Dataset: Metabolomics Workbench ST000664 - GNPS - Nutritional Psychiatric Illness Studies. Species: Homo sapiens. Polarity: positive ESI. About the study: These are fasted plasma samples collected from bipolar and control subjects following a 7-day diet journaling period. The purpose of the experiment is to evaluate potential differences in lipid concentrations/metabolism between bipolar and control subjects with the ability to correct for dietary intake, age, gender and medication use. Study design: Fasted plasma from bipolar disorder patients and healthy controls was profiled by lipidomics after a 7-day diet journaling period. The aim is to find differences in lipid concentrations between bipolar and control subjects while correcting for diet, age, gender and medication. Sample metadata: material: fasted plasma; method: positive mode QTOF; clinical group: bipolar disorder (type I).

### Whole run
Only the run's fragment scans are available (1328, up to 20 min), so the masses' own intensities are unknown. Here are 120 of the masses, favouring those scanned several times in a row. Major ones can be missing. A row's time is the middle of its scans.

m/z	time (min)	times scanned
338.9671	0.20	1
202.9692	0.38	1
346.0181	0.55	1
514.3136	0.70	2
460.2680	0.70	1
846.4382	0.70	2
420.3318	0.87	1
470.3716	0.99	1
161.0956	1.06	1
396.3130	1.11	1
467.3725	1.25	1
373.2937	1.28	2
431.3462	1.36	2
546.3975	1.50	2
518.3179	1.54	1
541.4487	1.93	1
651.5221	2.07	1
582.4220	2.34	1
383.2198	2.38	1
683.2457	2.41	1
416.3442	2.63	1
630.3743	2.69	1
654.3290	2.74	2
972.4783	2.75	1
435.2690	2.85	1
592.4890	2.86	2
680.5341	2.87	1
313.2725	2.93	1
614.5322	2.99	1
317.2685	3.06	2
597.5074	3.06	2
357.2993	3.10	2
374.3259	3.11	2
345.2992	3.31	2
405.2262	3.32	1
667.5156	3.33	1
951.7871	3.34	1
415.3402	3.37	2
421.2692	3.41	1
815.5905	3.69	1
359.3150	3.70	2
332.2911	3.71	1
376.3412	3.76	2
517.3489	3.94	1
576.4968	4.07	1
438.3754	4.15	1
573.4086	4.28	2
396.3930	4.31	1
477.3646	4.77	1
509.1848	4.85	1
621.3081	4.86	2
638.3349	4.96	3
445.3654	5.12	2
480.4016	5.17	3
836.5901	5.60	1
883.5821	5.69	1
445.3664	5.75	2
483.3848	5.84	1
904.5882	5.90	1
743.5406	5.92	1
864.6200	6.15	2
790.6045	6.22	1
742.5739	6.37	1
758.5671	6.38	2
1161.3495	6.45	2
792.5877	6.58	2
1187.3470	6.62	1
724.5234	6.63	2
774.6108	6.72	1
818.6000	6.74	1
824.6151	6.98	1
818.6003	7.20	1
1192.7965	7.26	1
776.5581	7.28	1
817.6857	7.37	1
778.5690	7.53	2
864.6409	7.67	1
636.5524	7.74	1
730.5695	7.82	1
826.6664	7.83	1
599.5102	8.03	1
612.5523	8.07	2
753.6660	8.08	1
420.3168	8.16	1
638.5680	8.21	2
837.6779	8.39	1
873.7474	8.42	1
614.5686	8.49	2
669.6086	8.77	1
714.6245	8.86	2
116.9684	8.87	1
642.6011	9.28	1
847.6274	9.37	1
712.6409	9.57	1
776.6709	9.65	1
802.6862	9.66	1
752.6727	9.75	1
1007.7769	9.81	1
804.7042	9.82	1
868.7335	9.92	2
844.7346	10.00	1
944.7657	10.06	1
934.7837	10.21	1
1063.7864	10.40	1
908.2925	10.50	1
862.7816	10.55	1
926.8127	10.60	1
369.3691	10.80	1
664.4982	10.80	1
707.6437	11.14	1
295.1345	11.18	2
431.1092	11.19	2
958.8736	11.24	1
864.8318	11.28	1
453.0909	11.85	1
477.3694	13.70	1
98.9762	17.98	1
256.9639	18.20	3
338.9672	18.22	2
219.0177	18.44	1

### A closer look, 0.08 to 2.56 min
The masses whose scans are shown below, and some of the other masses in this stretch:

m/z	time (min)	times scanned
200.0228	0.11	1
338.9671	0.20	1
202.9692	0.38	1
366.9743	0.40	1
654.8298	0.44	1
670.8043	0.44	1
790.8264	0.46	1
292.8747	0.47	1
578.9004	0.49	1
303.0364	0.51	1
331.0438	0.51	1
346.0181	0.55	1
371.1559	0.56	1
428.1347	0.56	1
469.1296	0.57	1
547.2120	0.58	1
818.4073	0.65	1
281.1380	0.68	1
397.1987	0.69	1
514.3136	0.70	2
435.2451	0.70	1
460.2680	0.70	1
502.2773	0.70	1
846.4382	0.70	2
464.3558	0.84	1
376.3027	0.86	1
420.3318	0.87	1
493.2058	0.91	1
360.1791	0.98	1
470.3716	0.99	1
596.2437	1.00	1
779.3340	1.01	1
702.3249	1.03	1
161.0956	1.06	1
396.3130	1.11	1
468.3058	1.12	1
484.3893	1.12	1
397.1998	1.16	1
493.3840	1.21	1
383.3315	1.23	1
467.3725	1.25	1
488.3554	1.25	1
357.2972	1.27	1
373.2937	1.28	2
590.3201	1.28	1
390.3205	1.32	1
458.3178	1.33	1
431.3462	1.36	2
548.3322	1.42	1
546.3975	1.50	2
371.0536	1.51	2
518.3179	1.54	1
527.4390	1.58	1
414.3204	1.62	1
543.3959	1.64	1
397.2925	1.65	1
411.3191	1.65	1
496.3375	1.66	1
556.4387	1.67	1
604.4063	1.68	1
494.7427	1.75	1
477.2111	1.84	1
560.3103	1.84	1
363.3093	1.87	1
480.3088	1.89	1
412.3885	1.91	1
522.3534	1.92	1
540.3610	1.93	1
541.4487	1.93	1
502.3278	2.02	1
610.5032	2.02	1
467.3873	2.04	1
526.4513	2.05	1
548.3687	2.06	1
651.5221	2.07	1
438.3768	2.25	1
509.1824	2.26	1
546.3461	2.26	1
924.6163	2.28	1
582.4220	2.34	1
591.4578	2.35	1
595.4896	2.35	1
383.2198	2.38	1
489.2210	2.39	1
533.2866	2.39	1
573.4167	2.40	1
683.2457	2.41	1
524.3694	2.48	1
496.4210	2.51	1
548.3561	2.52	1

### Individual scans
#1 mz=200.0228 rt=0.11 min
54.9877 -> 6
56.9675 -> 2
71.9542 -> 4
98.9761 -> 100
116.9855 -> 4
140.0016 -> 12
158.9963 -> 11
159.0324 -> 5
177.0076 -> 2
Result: Reads as calcium adduct ion (CaC6H10NO4+). (p = 0.80)

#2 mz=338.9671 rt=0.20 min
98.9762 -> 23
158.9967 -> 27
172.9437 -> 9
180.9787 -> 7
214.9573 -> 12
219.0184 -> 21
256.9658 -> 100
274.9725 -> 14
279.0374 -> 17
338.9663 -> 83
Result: Likely inorganic or metal-containing ion. (p = 0.80)

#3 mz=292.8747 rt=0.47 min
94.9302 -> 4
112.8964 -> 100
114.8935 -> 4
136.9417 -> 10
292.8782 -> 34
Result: Reads as salt cluster ion (C2H6O6ClPNaK2+). (p = 0.95)

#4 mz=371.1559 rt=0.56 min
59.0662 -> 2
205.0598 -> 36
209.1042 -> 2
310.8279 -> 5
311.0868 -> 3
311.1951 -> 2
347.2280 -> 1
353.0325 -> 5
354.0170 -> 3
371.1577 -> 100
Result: Ion formula probably C18H24N2NaO5+. (p = 0.66).
Annotated peaks: m/z 209.1042 C12H14N2Na+ loss of C6H10O5; m/z 371.1577 C18H24N2NaO5+ precursor

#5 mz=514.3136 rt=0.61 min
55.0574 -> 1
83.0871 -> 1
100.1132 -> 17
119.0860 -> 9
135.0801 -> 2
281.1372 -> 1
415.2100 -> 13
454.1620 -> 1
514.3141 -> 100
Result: By mass alone: 119.0860 C9H11+, 100.1132 C6H14N+. Ranked ion formulas (unconfirmed): C30H44NO6+ 0.45. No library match.

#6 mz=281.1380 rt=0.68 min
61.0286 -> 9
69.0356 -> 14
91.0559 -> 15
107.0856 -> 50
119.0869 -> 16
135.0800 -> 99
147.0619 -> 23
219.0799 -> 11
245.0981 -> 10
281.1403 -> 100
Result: The ion is C15H21O5+. A better scan would help confirm this. (p = 0.92).
Annotated peaks: m/z 61.0286 C2H5O2+; m/z 107.0856 C8H11+ loss of C7H10O5; m/z 119.0869 C9H11+ loss of C6H10O5; m/z 135.0800 C9H11O+ loss of C6H10O4; m/z 281.1403 C15H21O5+ precursor
Chance of each structure for C15H22O6 [M+H-H2O]+: Cc1ccc(C2OC(CO)C(O)C(C(O)CO)O2)cc1C, p=15%; Cc1ccc(C2OCC(O)C(C(O)C(O)CO)O2)cc1C, p=6%; not listed, p=79%

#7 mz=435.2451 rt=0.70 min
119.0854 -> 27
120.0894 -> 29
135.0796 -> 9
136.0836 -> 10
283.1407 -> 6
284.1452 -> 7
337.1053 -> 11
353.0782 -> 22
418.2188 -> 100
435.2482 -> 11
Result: By mass alone: 119.0854 C9H11+. Ranked ion formulas (unconfirmed): C21H36N2NaO6+ 0.17. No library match.

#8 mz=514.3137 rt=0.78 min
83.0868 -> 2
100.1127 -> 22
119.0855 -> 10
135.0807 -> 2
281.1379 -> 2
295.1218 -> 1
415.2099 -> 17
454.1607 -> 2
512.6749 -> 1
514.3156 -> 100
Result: By mass alone: 119.0855 C9H11+, 100.1127 C6H14N+, 83.0868 C6H11+. Ranked ion formulas (unconfirmed): C30H44NO6+ 0.45. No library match.

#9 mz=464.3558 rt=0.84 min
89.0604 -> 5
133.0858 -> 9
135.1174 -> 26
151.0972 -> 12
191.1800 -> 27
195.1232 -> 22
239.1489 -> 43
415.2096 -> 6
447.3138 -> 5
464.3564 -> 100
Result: C24H50NO7+; most likely C24H46O7 as [M+NH4]+. No structure assigned. (p = 0.82).
Annotated peaks: m/z 135.1174 C10H15+; m/z 151.0972 C6H15O4+; m/z 191.1800 C14H23+; m/z 195.1232 C8H19O5+; m/z 239.1489 C10H23O6+; m/z 464.3564 C24H50NO7+ precursor

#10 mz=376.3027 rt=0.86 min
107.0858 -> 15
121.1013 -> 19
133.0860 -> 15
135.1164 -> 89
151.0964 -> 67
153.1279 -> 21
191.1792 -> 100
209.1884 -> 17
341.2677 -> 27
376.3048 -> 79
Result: Ion formula probably C20H42NO5+. (p = 0.75).
Annotated peaks: m/z 107.0858 C8H11+; m/z 121.1013 C9H13+; m/z 135.1164 C10H15+; m/z 151.0964 C6H15O4+; m/z 153.1279 C10H17O+; m/z 191.1792 C14H23+; m/z 341.2677 C20H37O4+ loss of H2O + NH3; m/z 376.3048 C20H42NO5+ precursor

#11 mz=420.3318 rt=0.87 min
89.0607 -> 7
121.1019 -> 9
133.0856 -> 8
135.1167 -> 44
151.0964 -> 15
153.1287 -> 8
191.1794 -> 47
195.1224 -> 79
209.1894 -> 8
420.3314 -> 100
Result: C22H46NO6+; most likely C22H42O6 as [M+NH4]+. No structure assigned. (p = 0.82).
Annotated peaks: m/z 121.1019 C9H13+; m/z 135.1167 C10H15+; m/z 151.0964 C6H15O4+; m/z 153.1287 C10H17O+; m/z 191.1794 C14H23+; m/z 195.1224 C8H19O5+; m/z 209.1894 C14H25O+; m/z 420.3314 C22H46NO6+ precursor

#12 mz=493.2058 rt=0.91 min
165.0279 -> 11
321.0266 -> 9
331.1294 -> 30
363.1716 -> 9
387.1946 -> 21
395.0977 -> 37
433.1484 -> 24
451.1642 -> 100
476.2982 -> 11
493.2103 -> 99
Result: Losses from the precursor: C3H6 to 451.1642. Ranked ion formulas (unconfirmed): C26H29N4O6+ 0.27. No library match.

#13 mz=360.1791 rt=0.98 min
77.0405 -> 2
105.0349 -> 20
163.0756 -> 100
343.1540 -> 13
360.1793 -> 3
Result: [M+NH4]+ of C20H22O5; a weak lead is Di(propylene glycol) dibenzoate, CC(COCC(C)OC(=O)c1ccccc1)OC(=O)c1ccccc1 or something close to it. (p = 0.58).
Annotated peaks: m/z 105.0349 C7H5O+; m/z 163.0756 C10H11O2+ loss of C10H15NO3; m/z 343.1540 C20H23O5+ loss of NH3; m/z 360.1793 C20H26NO5+ precursor
Chance of each structure for C20H22O5 [M+NH4]+: Di(propylene glycol) dibenzoate, CC(COCC(C)OC(=O)c1ccccc1)OC(=O)c1ccccc1, p=40%; 3-(3-benzoyloxypropoxy)propyl benzoate, O=C(OCCCOCCCOC(=O)c1ccccc1)c1ccccc1, p=8%; 2-(2-benzoyloxypropoxy)propyl benzoate, CC(COC(=O)c1ccccc1)OCC(C)OC(=O)c1ccccc1, p=4%; 2-(1-benzoyloxypropan-2-yloxy)propyl benzoate, CC(COC(=O)c1ccccc1)OC(C)COC(=O)c1ccccc1, p=3%; not listed, p=45%

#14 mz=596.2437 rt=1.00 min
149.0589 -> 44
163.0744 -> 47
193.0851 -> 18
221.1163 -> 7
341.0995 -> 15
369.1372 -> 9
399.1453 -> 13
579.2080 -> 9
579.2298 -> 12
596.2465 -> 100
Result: C32H38NO10+; most likely C32H34O10 as [M+NH4]+. No structure assigned. (p = 0.83).
Annotated peaks: m/z 149.0589 C9H9O2+; m/z 163.0744 C10H11O2+; m/z 193.0851 C11H13O3+; m/z 221.1163 C13H17O3+; m/z 369.1372 C24H19NO3+•; m/z 399.1453 C22H23O7+ loss of C10H15NO3; m/z 596.2465 C32H38NO10+ precursor

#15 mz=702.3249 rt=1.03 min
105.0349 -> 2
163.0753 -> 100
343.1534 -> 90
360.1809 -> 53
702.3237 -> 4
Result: Appears at about the same time as scan 13, and together they fit one molecule, C20H22O5, as [M+NH4]+ there and [2M+NH4]+ here. [2M+NH4]+ of C20H22O5; a weak lead is Di(propylene glycol) dibenzoate, CC(COCC(C)OC(=O)c1ccccc1)OC(=O)c1ccccc1 or something close to it. Another ion of the same compound would help confirm this. (p = 0.57).
Annotated peaks: m/z 163.0753 C10H11O2+; m/z 343.1534 C20H23O5+; m/z 360.1809 C20H26NO5+; m/z 702.3237 C40H48NO10+ precursor

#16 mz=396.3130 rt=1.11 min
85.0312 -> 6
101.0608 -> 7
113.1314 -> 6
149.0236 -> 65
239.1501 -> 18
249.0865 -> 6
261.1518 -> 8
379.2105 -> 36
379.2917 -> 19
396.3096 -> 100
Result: By mass alone: 113.1314 C8H17+, 101.0608 C5H9O2+. No formula scored well. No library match.

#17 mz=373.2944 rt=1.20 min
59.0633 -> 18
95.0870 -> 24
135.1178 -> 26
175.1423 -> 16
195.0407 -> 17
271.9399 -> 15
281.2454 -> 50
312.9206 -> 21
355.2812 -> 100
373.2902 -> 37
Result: By mass alone: 135.1178 C10H15+. No formula scored well. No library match.

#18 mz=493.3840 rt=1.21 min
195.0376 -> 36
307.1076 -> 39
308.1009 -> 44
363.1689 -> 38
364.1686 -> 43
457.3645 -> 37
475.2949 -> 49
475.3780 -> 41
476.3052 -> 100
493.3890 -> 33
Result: Losses from the precursor: H2O to 475.3780, 2 H2O to 457.3645. No formula scored well. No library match.

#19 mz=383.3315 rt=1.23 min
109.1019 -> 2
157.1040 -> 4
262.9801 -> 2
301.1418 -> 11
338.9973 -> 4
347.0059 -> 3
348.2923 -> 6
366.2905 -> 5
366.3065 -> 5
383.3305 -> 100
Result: Losses from the precursor: NH3 to 366.3065. By mass alone: 109.1019 C8H13+. No formula scored well. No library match.

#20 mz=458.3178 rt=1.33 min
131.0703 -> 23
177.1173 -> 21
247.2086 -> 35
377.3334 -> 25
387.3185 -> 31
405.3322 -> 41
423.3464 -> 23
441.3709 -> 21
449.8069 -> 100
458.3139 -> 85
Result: No formula scored well. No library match.

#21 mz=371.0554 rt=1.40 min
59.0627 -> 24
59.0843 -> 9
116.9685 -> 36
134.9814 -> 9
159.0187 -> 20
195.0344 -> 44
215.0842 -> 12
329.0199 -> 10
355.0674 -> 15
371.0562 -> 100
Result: Likely metal adduct ion. A better scan would help confirm this. (p = 0.64)

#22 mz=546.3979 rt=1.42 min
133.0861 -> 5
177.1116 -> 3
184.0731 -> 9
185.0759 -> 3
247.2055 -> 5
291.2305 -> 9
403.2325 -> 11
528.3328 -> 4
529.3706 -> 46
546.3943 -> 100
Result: No formula scored well. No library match.

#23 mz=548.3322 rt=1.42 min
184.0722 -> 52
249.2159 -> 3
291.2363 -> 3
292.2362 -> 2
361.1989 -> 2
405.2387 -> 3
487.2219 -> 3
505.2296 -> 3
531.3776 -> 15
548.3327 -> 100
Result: Ion formula probably C27H51NO8P+. (p = 0.70).
Annotated peaks: m/z 184.0722 C5H15NO4P+; m/z 405.2387 C20H38O6P+ loss of C7H13NO2; m/z 548.3327 C27H51NO8P+ precursor

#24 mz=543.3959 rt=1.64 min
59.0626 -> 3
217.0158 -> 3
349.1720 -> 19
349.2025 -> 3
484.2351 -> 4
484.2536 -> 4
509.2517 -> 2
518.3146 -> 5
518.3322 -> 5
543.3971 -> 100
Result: Ion formula probably C29H55N2O7+. Another ion of the same compound would help confirm this.

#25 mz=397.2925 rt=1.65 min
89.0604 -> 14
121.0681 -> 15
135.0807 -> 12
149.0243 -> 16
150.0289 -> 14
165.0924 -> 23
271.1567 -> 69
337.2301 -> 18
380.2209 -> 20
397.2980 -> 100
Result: The ion is C23H41O5+. Another ion of the same compound would help confirm this.

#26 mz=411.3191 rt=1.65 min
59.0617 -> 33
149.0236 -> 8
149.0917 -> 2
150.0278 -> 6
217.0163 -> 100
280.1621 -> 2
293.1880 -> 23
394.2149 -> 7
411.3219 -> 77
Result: Ion formula probably C23H43N2O4+. Another ion of the same compound would help confirm this.

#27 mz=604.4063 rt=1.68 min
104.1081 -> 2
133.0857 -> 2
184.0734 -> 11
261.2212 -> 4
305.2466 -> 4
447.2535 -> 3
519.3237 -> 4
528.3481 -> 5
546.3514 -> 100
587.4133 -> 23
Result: Ion formula probably C28H62NO10S+. This spectrum alone may not be enough to confirm it. Some main peaks are unassigned, so the spectrum may be mixed.

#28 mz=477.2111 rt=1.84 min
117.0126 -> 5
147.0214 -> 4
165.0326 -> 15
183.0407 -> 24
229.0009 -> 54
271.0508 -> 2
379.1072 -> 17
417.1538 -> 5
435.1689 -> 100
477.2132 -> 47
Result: Ion formula probably C22H39O7P2+. (p = 0.74).
Annotated peaks: m/z 147.0214 C5H8O3P+; m/z 379.1072 C15H25O7P2+ loss of C7H14; m/z 435.1689 C19H33O7P2+ loss of C3H6; m/z 477.2132 C22H39O7P2+ precursor

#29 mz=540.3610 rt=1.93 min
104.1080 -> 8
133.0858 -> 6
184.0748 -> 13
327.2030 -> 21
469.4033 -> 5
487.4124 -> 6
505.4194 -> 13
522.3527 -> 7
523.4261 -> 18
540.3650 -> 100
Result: Losses from the precursor: H2O to 522.3527. By mass alone: 104.1080 C5H14NO+. Possible markers: 104.1080 (choline). No formula scored well. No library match.

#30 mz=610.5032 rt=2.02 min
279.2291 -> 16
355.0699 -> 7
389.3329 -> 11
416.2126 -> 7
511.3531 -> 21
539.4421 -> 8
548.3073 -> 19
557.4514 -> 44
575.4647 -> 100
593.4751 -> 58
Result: Ion formula probably C36H68NO6+. Another ion of the same compound would help confirm this. (p = 0.64).
Annotated peaks: m/z 575.4647 C36H63O5+ loss of H2O + NH3; m/z 593.4751 C36H65O6+ loss of NH3

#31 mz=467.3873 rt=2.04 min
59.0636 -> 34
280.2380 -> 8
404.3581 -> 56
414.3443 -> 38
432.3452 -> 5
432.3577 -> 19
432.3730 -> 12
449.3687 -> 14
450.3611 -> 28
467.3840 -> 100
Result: Ion formula probably C28H52NO4+. What was isolated is the M+1 isotope of that ion.

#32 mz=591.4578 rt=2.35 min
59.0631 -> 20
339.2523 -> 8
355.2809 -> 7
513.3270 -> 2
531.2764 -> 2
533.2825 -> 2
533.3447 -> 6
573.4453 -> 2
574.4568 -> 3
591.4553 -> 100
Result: The ion is C34H64NaO6+. Another ion of the same compound would help confirm this.

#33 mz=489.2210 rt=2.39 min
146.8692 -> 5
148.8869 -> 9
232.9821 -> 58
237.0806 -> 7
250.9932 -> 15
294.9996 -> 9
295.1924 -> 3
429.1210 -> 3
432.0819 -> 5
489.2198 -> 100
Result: Ranked ion formulas (unconfirmed): C21H39NaO9P+ 0.33. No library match.

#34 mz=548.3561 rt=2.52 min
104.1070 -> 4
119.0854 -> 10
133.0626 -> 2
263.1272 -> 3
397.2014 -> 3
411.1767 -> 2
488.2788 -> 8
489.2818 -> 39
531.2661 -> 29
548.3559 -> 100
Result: A weak lead: LPC 18:0, C26H54NO7P, [M+Na]+. What was isolated is the M+2 isotope of that ion. (p = 0.51)

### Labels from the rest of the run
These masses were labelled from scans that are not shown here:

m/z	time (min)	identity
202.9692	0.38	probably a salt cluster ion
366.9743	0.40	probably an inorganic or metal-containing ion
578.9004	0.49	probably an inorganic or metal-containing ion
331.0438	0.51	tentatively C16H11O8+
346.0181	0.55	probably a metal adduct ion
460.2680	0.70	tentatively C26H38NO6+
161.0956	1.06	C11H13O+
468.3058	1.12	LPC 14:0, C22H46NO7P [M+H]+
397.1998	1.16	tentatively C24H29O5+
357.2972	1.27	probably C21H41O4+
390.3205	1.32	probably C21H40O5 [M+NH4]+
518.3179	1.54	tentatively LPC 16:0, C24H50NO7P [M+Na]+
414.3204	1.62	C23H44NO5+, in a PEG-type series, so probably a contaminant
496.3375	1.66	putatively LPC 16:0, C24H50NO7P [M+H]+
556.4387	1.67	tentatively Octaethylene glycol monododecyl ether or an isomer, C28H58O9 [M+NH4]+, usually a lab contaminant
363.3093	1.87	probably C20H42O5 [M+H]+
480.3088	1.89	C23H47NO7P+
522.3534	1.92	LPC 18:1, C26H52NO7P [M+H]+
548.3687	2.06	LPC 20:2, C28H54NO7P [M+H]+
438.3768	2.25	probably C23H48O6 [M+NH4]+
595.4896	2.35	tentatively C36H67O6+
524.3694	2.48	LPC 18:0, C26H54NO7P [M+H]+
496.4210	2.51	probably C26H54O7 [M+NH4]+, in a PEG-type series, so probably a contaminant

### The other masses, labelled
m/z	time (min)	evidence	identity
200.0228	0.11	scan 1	probably a calcium adduct ion
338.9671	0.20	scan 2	probably an inorganic or metal-containing ion
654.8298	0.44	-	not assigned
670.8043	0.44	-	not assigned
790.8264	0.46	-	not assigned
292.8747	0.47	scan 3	probably a salt cluster ion
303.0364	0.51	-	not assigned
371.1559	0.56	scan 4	tentatively C18H24N2NaO5+
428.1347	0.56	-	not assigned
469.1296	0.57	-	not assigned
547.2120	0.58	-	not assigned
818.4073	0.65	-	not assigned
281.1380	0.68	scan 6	probably C15H21O5+
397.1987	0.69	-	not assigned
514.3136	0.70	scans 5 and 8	not assigned
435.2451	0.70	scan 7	not assigned
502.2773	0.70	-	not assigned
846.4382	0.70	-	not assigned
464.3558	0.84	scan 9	probably C24H46O7 [M+NH4]+
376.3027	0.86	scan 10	tentatively C20H42NO5+
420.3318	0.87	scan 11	probably C22H42O6 [M+NH4]+
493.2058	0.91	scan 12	not assigned
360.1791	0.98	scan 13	tentatively Di(propylene glycol) dibenzoate or an isomer, C20H22O5 [M+NH4]+, usually a lab contaminant
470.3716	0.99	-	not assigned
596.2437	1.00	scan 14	probably C32H34O10 [M+NH4]+
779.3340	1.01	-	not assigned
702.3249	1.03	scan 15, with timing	probably [2M+NH4]+ of the molecule that gives 360.1791 (tentatively Di(propylene glycol) dibenzoate or an isomer), usually a lab contaminant
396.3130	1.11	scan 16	not assigned
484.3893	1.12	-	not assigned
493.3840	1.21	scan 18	not assigned
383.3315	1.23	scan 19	not assigned
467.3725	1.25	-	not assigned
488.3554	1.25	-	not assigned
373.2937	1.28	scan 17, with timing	probably [M+H]+ of the molecule that gives 390.3205 (C21H40O5)
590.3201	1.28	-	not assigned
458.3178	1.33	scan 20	not assigned
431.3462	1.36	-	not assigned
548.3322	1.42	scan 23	tentatively C27H51NO8P+
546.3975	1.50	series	probably a PEG-type polymer or detergent, one of a series with steps of C2H4O
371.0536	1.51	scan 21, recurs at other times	probably a metal adduct ion (perhaps background, or a peak's tail)
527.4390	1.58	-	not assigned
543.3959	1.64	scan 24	tentatively C29H55N2O7+
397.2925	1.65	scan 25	probably C23H41O5+
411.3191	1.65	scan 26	tentatively C23H43N2O4+
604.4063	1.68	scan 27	tentatively C28H62NO10S+ (the spectrum may be mixed)
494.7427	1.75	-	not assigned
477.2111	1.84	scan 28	tentatively C22H39O7P2+
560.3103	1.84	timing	probably [M+K]+ of the molecule that gives 522.3534 (LPC 18:1)
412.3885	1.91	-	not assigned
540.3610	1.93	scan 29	not assigned
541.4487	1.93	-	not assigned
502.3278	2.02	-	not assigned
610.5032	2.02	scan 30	tentatively C36H68NO6+
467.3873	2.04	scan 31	perhaps an isotope peak of C28H52NO4+
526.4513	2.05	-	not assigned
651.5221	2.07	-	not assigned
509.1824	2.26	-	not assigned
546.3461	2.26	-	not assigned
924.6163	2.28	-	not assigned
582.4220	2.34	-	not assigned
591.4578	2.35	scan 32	probably C34H64NaO6+
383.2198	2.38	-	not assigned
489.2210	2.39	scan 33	not assigned
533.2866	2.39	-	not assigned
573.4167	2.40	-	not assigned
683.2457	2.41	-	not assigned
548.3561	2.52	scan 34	perhaps an isotope peak of C26H54NNaO7P+

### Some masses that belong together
- At 0.98 min, 2 masses probably come from one molecule, tentatively Di(propylene glycol) dibenzoate or an isomer (C20H22O5), usually a lab contaminant: 360.1791 [M+NH4]+ and 702.3249 [2M+NH4]+.
- At 1.32 min, 2 masses probably come from one molecule, C21H40O5: 390.3205 [M+NH4]+ and 373.2937 [M+H]+.
- At 1.92 min, 2 masses probably come from one molecule, LPC 18:1 (C26H52NO7P): 522.3534 [M+H]+ and 560.3103 [M+K]+.